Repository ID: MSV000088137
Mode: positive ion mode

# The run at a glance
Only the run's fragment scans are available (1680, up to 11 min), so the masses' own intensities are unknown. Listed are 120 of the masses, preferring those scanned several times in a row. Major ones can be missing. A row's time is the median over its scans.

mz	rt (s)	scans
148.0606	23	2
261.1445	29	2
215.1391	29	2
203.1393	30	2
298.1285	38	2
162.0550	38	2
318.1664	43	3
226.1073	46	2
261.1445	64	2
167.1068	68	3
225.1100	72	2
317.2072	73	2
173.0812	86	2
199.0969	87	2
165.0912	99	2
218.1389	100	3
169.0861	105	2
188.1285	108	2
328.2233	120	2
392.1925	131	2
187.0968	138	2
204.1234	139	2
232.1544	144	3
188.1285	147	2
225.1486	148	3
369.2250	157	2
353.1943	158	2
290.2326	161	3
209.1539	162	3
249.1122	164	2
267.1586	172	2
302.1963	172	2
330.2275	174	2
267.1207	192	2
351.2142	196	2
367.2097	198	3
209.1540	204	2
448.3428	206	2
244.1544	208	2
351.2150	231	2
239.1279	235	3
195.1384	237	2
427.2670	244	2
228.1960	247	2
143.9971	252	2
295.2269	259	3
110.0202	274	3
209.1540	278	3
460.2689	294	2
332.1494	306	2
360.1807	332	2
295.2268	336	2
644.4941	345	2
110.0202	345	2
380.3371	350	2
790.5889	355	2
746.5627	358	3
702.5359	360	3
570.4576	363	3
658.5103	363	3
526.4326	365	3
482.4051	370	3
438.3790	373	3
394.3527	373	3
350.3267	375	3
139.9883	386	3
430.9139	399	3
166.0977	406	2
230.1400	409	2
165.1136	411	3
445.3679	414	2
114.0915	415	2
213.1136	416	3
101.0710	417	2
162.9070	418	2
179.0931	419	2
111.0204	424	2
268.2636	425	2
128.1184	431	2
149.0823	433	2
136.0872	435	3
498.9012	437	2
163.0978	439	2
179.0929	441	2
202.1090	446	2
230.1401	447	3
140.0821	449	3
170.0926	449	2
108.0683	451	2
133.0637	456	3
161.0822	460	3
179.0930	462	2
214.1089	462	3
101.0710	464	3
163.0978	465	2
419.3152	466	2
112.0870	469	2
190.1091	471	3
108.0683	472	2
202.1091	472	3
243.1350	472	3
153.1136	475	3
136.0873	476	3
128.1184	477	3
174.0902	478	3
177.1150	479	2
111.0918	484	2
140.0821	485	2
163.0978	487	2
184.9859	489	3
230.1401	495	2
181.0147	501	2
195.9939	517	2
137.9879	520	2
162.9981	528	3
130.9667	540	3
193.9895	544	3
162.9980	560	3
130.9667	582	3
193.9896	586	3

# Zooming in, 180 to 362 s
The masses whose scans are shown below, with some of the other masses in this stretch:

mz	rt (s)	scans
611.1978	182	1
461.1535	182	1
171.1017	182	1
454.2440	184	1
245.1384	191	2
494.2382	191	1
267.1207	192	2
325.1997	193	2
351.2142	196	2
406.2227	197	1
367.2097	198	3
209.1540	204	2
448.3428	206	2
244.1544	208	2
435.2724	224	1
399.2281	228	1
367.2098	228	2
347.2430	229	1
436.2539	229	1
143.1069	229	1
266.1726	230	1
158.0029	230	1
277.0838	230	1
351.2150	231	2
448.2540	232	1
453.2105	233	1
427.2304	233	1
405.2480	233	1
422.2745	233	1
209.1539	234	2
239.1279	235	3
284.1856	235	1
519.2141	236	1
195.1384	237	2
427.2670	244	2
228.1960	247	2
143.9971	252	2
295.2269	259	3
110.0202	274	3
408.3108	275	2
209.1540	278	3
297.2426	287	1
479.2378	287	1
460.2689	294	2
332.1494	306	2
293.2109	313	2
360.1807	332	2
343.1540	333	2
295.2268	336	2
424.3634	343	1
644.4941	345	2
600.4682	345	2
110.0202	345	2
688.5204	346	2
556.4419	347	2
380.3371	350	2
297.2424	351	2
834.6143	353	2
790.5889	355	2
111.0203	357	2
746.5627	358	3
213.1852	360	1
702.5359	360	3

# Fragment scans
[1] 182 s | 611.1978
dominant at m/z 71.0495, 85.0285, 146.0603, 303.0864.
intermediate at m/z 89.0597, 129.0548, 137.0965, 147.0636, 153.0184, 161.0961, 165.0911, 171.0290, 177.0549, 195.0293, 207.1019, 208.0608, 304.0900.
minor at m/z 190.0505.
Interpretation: Ion C28H35O15+, likely [M+H]+ of C28H34O15; structure open.
Annotated peaks:
- m/z 303.0864 C16H15O6+
- m/z 207.1019 C12H15O3+
- m/z 195.0293 C9H7O5+
- m/z 177.0549 C10H9O3+
- m/z 171.0290 C7H7O5+
- m/z 165.0911 C10H13O2+
- m/z 161.0961 C11H13O+
- m/z 153.0184 C7H5O4+
- m/z 137.0965 C9H13O+
- m/z 129.0548 C6H9O3+
- m/z 89.0597 C4H9O2+
- m/z 85.0285 C4H5O2+
- m/z 71.0495 C4H7O+
Chance of each structure for C28H34O15 [M+H]+:
- Hesperidin, COc1ccc(C2CC(=O)c3c(O)cc(OC4OC(COC5OC(C)C(O)C(O)C5O)C(O)C(O)C4O)cc3O2)cc1O (0.24)
- Neohesperidin, COc1ccc(C2CC(=O)c3c(O)cc(OC4OC(CO)C(O)C(O)C4OC4OC(C)C(O)C(O)C4O)cc3O2)cc1O (0.09)
- Clematin, COc1cc(C2CC(=O)c3c(O)cc(OC4OC(COC5OC(C)C(O)C(O)C5O)C(O)C(O)C4O)cc3O2)ccc1O (0.09)
- COc1ccc(C=CC(=O)c2c(O)cc(OC3OC(CO)C(O)C(O)C3OC3OC(C)C(O)C(O)C3O)cc2O)cc1O (0.06)
- COc1ccc(C2CC(=O)c3c(O)cc(O)cc3O2)cc1OC1OC(COC2OC(C)C(O)C(O)C2O)C(O)C(O)C1O (0.05)
- other (0.47)

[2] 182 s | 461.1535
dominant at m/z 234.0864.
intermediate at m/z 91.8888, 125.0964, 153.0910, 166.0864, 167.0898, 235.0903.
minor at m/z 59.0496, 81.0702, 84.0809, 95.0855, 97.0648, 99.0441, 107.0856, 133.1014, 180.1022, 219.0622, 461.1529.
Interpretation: Low-mass fragments fit 166.0864 C9H12NO2+, 133.1014 C10H13+, 125.0964 C8H13O+, 107.0856 C8H11+, 99.0441 C5H7O2+, 97.0648 C6H9O+, 95.0855 C7H11+, 84.0809 C5H10N+, 81.0702 C6H9+, 59.0496 C3H7O+. Ranked ion formulas (unconfirmed): C20H26N2NaO9+ 0.25. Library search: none.

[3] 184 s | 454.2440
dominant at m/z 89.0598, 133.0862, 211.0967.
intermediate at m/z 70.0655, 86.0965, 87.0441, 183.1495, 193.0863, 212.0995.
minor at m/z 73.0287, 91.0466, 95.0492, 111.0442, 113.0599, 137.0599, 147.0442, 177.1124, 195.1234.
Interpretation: Best ion formula, uncertain: C23H36NO8+.
Annotated peaks:
- m/z 211.0967 C11H15O4+
- m/z 195.1234 C8H19O5+
- m/z 193.0863 C11H13O3+
- m/z 177.1124 C8H17O4+
- m/z 147.0442 C9H7O2+
- m/z 137.0599 C8H9O2+
- m/z 133.0862 C6H13O3+
- m/z 113.0599 C6H9O2+
- m/z 111.0442 C6H7O2+
- m/z 95.0492 C6H7O+
- m/z 89.0598 C4H9O2+
- m/z 87.0441 C4H7O2+
- m/z 86.0965 C5H12N+
- m/z 73.0287 C3H5O2+
- m/z 70.0655 C4H8N+

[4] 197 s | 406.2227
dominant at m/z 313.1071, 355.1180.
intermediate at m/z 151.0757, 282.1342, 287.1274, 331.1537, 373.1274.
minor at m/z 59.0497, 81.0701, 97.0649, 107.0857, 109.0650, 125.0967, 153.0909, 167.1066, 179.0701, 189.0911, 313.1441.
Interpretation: Low-mass fragments fit 151.0757 C9H11O2+, 125.0967 C8H13O+, 109.0650 C7H9O+, 107.0857 C8H11+, 97.0649 C6H9O+, 81.0701 C6H9+, 59.0497 C3H7O+. No confident formula. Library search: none.

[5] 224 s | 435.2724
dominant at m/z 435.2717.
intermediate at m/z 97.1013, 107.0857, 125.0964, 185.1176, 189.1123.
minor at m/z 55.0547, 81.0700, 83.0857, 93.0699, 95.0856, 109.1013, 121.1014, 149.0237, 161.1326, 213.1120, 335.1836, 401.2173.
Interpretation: Best ion formula, uncertain: C23H40NaO6+. This ion alone may not settle the call.
Annotated peaks:
- m/z 435.2717 precursor
- m/z 335.1836 C17H28NaO5+
- m/z 213.1120 C11H17O4+
- m/z 189.1123 C9H17O4+
- m/z 185.1176 C10H17O3+
- m/z 161.1326 C12H17+
- m/z 149.0237 C8H5O3+
- m/z 125.0964 C8H13O+
- m/z 121.1014 C9H13+
- m/z 109.1013 C8H13+
- m/z 107.0857 C8H11+
- m/z 97.1013 C7H13+
- m/z 95.0856 C7H11+
- m/z 93.0699 C7H9+
- m/z 83.0857 C6H11+
- m/z 81.0700 C6H9+
- m/z 55.0547 C4H7+

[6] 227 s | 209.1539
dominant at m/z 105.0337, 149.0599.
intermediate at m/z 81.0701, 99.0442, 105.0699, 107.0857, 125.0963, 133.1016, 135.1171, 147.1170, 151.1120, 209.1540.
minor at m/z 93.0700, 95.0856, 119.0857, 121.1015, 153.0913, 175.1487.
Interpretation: Ion C13H21O2+, likely [M+H]+ of C13H20O2; structure open.
Annotated peaks:
- m/z 209.1540 precursor
- m/z 153.0913 C9H13O2+ (loss of C4H8)
- m/z 151.1120 C10H15O+ (loss of C3H6O)
- m/z 147.1170 C11H15+ (loss of C2H6O2)
- m/z 135.1171 C10H15+ (loss of C3H6O2)
- m/z 133.1016 C10H13+ (loss of C3H8O2)
- m/z 125.0963 C8H13O+ (loss of C5H8O)
- m/z 121.1015 C9H13+ (loss of C4H8O2)
- m/z 119.0857 C9H11+ (loss of C4H10O2)
- m/z 107.0857 C8H11+
- m/z 105.0699 C8H9+
- m/z 105.0337 C7H5O+
- m/z 99.0442 C5H7O2+
- m/z 95.0856 C7H11+
- m/z 93.0700 C7H9+
- m/z 81.0701 C6H9+
Chance of each structure for C13H20O2 [M+H]+:
- CC(=O)C=CC12OC1(C)CCCC2(C)C (0.12)
- CC1=CC(=O)CC(C)(C)C1C=CC(C)O (0.06)
- other (0.82)

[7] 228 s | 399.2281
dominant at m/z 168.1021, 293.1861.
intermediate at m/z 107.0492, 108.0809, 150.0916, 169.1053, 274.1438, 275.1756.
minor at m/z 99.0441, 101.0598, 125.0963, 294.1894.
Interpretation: Ion C23H31N2O4+, likely [M+H]+ of C23H30N2O4; structure open.
Annotated peaks:
- m/z 293.1861 C16H25N2O3+
- m/z 275.1756 C16H23N2O2+
- m/z 274.1438 C16H20NO3+
- m/z 168.1021 C9H14NO2+
- m/z 150.0916 C9H12NO+
- m/z 125.0963 C8H13O+
- m/z 108.0809 C7H10N+
- m/z 107.0492 C7H7O+
- m/z 101.0598 C5H9O2+
- m/z 99.0441 C5H7O2+

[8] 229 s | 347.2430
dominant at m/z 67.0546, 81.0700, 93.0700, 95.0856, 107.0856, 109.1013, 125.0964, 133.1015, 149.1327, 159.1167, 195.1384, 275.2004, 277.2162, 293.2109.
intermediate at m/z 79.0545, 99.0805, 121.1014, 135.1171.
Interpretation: Ion C18H35O6+, likely [M+H]+ of C18H34O6; structure open.
Annotated peaks:
- m/z 293.2109 C18H29O3+ (loss of 3 H2O)
- m/z 275.2004 C18H27O2+
- m/z 159.1167 C12H15+
- m/z 149.1327 C11H17+
- m/z 135.1171 C10H15+
- m/z 133.1015 C10H13+
- m/z 125.0964 C8H13O+
- m/z 121.1014 C9H13+
- m/z 109.1013 C8H13+
- m/z 107.0856 C8H11+
- m/z 99.0805 C6H11O+
- m/z 95.0856 C7H11+
- m/z 93.0700 C7H9+
- m/z 81.0700 C6H9+
- m/z 79.0545 C6H7+
- m/z 67.0546 C5H7+

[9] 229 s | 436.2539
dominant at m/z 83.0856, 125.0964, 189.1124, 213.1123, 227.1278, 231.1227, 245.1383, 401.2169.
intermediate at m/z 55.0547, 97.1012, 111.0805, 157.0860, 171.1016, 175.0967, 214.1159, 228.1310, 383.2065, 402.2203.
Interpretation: Best ion formula, uncertain: C20H38NO9+.
Annotated peaks:
- m/z 401.2169 C20H33O8+ (loss of H2O + NH3)
- m/z 383.2065 C20H31O7+ (loss of 2 H2O + NH3)
- m/z 245.1383 C12H21O5+
- m/z 231.1227 C11H19O5+
- m/z 227.1278 C12H19O4+
- m/z 213.1123 C11H17O4+
- m/z 189.1124 C9H17O4+
- m/z 175.0967 C8H15O4+
- m/z 171.1016 C9H15O3+
- m/z 157.0860 C8H13O3+
- m/z 125.0964 C8H13O+
- m/z 111.0805 C7H11O+
- m/z 97.1012 C7H13+
- m/z 83.0856 C6H11+
- m/z 55.0547 C4H7+

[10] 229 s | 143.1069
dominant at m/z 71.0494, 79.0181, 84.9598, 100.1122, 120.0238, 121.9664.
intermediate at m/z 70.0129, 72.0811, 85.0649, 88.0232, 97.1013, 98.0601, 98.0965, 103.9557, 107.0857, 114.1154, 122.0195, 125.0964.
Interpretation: Best ion formula, uncertain: C8H15O2+. Much of the strong signal is not assigned to this ion.

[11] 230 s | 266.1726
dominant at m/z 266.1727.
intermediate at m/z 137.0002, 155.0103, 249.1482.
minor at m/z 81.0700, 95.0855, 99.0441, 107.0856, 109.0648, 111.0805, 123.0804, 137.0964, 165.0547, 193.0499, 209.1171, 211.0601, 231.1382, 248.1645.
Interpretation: Low-mass fragments fit 111.0805 C7H11O+, 99.0441 C5H7O2+, 95.0855 C7H11+, 81.0700 C6H9+. No confident formula. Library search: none.

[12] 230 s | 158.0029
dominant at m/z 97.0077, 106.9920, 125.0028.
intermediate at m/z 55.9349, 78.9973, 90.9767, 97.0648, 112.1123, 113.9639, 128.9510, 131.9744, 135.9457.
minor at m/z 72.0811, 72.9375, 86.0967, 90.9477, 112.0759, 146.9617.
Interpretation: No confident formula. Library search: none.

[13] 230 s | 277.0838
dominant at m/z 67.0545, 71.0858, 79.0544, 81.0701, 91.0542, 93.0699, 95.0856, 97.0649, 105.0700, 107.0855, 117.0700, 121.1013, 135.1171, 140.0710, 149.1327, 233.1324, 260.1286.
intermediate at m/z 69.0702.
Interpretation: Low-mass fragments fit 140.0710 C7H10NO2+, 135.1171 C10H15+, 121.1013 C9H13+, 117.0700 C9H9+, 107.0855 C8H11+, 105.0700 C8H9+, 97.0649 C6H9O+, 95.0856 C7H11+, 93.0699 C7H9+, 91.0542 C7H7+, 81.0701 C6H9+, 79.0544 C6H7+, 71.0858 C5H11+, 69.0702 C5H9+, 67.0545 C5H7+. No confident formula. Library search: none.

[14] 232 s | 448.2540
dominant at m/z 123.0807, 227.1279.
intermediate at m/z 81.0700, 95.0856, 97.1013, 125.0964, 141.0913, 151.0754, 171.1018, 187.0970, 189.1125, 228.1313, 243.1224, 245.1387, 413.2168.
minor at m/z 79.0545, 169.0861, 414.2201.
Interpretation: Best ion formula, uncertain: C21H38NO9+.
Annotated peaks:
- m/z 413.2168 C21H33O8+ (loss of H2O + NH3)
- m/z 245.1387 C12H21O5+
- m/z 243.1224 C12H19O5+
- m/z 227.1279 C12H19O4+
- m/z 189.1125 C9H17O4+
- m/z 187.0970 C9H15O4+
- m/z 171.1018 C9H15O3+
- m/z 169.0861 C9H13O3+
- m/z 151.0754 C9H11O2+
- m/z 141.0913 C8H13O2+
- m/z 125.0964 C8H13O+
- m/z 123.0807 C8H11O+
- m/z 97.1013 C7H13+
- m/z 95.0856 C7H11+
- m/z 81.0700 C6H9+
- m/z 79.0545 C6H7+

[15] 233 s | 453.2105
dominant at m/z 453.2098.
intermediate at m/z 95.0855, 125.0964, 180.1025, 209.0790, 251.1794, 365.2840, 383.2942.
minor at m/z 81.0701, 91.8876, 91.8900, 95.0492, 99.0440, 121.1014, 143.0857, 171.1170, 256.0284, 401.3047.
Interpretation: Best ion formula, uncertain: C21H34NaO9+. A better scan would help confirm this.
Annotated peaks:
- m/z 453.2098 precursor
- m/z 251.1794 C19H23+
- m/z 209.0790 C9H14NaO4+
- m/z 171.1170 C13H15+
- m/z 143.0857 C11H11+
- m/z 125.0964 C8H13O+
- m/z 121.1014 C9H13+
- m/z 99.0440 C5H7O2+
- m/z 95.0855 C7H11+
- m/z 95.0492 C6H7O+
- m/z 81.0701 C6H9+

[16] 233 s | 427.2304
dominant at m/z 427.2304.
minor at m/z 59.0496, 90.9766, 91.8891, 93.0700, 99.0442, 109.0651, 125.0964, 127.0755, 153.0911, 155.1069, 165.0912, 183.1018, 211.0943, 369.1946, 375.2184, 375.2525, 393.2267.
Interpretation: Ion C20H36NaO8+, likely [M+Na]+ of C20H36O8; structure open.
Annotated peaks:
- m/z 427.2304 precursor
- m/z 211.0943 C9H16NaO4+
- m/z 183.1018 C10H15O3+
- m/z 165.0912 C10H13O2+
- m/z 155.1069 C9H15O2+
- m/z 153.0911 C9H13O2+
- m/z 127.0755 C7H11O2+
- m/z 125.0964 C8H13O+
- m/z 109.0651 C7H9O+
- m/z 99.0442 C5H7O2+
- m/z 93.0700 C7H9+
- m/z 59.0496 C3H7O+

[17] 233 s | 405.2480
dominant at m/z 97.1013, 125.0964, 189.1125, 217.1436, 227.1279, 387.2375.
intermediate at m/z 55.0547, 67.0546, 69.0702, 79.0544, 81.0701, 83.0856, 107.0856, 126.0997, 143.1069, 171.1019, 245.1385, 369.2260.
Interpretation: Comes out with scan 16, and the two masses fit one molecule, C20H36O8, as [M+Na]+ there and [M+H]+ here. So this ion is probably C20H37O8+.
Annotated peaks:
- m/z 387.2375 C20H35O7+ (loss of H2O)
- m/z 245.1385 C12H21O5+
- m/z 227.1279 C12H19O4+
- m/z 217.1436 C11H21O4+
- m/z 189.1125 C9H17O4+
- m/z 171.1019 C9H15O3+
- m/z 143.1069 C8H15O2+
- m/z 125.0964 C8H13O+
- m/z 107.0856 C8H11+
- m/z 97.1013 C7H13+
- m/z 83.0856 C6H11+
- m/z 81.0701 C6H9+
- m/z 79.0544 C6H7+
- m/z 69.0702 C5H9+
- m/z 67.0546 C5H7+
- m/z 55.0547 C4H7+

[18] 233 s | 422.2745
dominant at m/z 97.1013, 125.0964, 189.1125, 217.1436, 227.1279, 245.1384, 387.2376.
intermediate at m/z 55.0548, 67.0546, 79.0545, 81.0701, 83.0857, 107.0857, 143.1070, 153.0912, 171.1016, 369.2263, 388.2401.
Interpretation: Appears at about the same time as scan 16, and the two masses fit one molecule, C20H36O8, as [M+Na]+ there and [M+NH4]+ here. So this ion is probably C20H40NO8+.
Annotated peaks:
- m/z 387.2376 C20H35O7+ (loss of H2O + NH3)
- m/z 245.1384 C12H21O5+
- m/z 227.1279 C12H19O4+
- m/z 217.1436 C11H21O4+
- m/z 189.1125 C9H17O4+
- m/z 171.1016 C9H15O3+
- m/z 153.0912 C9H13O2+
- m/z 143.1070 C8H15O2+
- m/z 125.0964 C8H13O+
- m/z 107.0857 C8H11+
- m/z 97.1013 C7H13+
- m/z 83.0857 C6H11+
- m/z 81.0701 C6H9+
- m/z 79.0545 C6H7+
- m/z 67.0546 C5H7+
- m/z 55.0548 C4H7+

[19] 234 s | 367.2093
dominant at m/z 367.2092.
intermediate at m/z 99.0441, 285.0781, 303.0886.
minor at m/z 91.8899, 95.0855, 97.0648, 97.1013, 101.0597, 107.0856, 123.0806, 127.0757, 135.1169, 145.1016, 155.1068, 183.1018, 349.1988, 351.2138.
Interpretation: Best ion formula, uncertain: C18H32NaO6+. A better scan would help confirm this.
Annotated peaks:
- m/z 367.2092 precursor
- m/z 349.1988 C18H30NaO5+ (loss of H2O)
- m/z 183.1018 C10H15O3+
- m/z 155.1068 C9H15O2+
- m/z 145.1016 C11H13+
- m/z 135.1169 C10H15+
- m/z 127.0757 C7H11O2+
- m/z 123.0806 C8H11O+
- m/z 107.0856 C8H11+
- m/z 101.0597 C5H9O2+
- m/z 99.0441 C5H7O2+
- m/z 97.1013 C7H13+
- m/z 97.0648 C6H9O+
- m/z 95.0855 C7H11+

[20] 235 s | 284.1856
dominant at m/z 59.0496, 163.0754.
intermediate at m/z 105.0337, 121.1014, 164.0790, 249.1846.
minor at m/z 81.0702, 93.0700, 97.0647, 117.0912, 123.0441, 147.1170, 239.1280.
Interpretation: Best ion formula, uncertain: C15H26NO4+. Much of the strong signal is not assigned to this ion.

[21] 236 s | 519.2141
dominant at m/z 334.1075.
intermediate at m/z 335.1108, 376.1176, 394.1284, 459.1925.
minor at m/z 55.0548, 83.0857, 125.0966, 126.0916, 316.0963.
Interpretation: Neutral losses: C2H4O2 to 459.1925. Low-mass fragments fit 126.0916 C7H12NO+, 83.0857 C6H11+. No confident formula. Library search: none.

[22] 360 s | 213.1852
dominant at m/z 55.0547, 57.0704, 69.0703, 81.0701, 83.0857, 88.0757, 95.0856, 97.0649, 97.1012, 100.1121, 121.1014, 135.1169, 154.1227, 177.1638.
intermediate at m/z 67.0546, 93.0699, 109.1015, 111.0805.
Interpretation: Ion C13H25O2+, likely [M+H]+ of C13H24O2; structure open.
Annotated peaks:
- m/z 177.1638 C13H21+ (loss of 2 H2O)
- m/z 135.1169 C10H15+
- m/z 111.0805 C7H11O+
- m/z 109.1015 C8H13+
- m/z 97.1012 C7H13+
- m/z 97.0649 C6H9O+
- m/z 95.0856 C7H11+
- m/z 93.0699 C7H9+
- m/z 83.0857 C6H11+
- m/z 81.0701 C6H9+
- m/z 69.0703 C5H9+
- m/z 67.0546 C5H7+
- m/z 57.0704 C4H9+
- m/z 55.0547 C4H7+

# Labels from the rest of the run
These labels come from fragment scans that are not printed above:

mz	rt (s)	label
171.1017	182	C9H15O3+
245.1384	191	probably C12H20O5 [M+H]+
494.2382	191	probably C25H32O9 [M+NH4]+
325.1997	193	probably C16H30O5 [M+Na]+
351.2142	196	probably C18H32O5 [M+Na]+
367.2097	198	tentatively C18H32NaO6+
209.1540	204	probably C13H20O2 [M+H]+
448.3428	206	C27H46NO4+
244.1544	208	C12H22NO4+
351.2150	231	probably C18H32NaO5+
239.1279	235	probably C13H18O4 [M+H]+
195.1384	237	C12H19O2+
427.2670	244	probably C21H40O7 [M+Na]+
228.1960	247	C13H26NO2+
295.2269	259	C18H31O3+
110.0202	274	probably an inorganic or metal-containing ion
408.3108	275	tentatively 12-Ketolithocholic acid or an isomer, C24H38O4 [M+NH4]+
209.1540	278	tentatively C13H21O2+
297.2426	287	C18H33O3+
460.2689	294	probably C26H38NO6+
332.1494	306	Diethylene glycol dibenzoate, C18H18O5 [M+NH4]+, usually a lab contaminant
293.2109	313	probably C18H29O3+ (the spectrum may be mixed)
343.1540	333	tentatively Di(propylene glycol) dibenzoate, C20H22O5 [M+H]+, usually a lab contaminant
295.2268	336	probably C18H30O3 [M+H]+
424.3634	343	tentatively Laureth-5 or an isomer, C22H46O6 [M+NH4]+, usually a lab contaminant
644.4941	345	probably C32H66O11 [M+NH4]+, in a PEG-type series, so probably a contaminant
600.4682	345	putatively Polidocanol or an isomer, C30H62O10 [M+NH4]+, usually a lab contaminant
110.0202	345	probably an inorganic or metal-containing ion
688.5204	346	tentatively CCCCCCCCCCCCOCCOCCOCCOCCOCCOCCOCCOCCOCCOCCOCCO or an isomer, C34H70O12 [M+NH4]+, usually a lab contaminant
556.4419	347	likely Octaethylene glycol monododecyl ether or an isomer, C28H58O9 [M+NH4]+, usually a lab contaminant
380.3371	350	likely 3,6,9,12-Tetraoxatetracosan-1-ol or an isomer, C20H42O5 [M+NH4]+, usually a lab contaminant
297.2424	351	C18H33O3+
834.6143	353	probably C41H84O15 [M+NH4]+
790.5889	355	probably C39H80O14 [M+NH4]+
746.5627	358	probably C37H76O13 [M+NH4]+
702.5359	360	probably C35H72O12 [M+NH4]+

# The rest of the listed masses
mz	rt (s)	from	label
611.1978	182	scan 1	probably C28H34O15 [M+H]+
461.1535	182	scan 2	unlabelled
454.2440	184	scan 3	tentatively C23H36NO8+
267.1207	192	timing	probably [M+Na]+ of the molecule that gives 245.1384 (C12H20O5)
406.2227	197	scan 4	unlabelled
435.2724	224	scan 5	tentatively C23H40NaO6+
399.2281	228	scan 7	probably C23H30N2O4 [M+H]+
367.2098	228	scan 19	tentatively C18H32NaO6+
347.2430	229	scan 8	probably C18H34O6 [M+H]+
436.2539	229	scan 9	tentatively C20H38NO9+
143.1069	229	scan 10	tentatively C8H15O2+ (the spectrum may be mixed)
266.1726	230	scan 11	unlabelled
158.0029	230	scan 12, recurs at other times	unlabelled (perhaps background, or a peak's tail)
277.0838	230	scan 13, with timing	probably [M+K]+ of the molecule that gives 239.1279 (C13H18O4)
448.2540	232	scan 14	tentatively C21H38NO9+
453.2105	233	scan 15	tentatively C21H34NaO9+
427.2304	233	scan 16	probably C20H36O8 [M+Na]+
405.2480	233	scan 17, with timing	probably [M+H]+ of the molecule that gives 427.2304 (C20H36O8)
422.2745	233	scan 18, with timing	probably [M+NH4]+ of the molecule that gives 427.2304 (C20H36O8)
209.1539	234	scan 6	probably C13H20O2 [M+H]+
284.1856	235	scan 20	tentatively C15H26NO4+ (the spectrum may be mixed)
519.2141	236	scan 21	unlabelled
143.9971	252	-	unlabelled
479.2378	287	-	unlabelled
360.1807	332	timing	probably [M+NH4]+ of the molecule that gives 343.1540 (tentatively Di(propylene glycol) dibenzoate), usually a lab contaminant
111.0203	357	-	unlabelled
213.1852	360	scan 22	probably C13H24O2 [M+H]+

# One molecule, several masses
- At 191 s, 2 masses probably come from one molecule, C12H20O5: 245.1384 [M+H]+ and 267.1207 [M+Na]+.
- At 233 s, 3 masses probably come from one molecule, C20H36O8: 427.2304 [M+Na]+, 405.2480 [M+H]+ and 422.2745 [M+NH4]+.
- At 235 s, 2 masses probably come from one molecule, C13H18O4: 239.1279 [M+H]+ and 277.0838 [M+K]+.
- At 333 s, 2 masses probably come from one molecule, tentatively Di(propylene glycol) dibenzoate (C20H22O5), usually a lab contaminant: 343.1540 [M+H]+ and 360.1807 [M+NH4]+.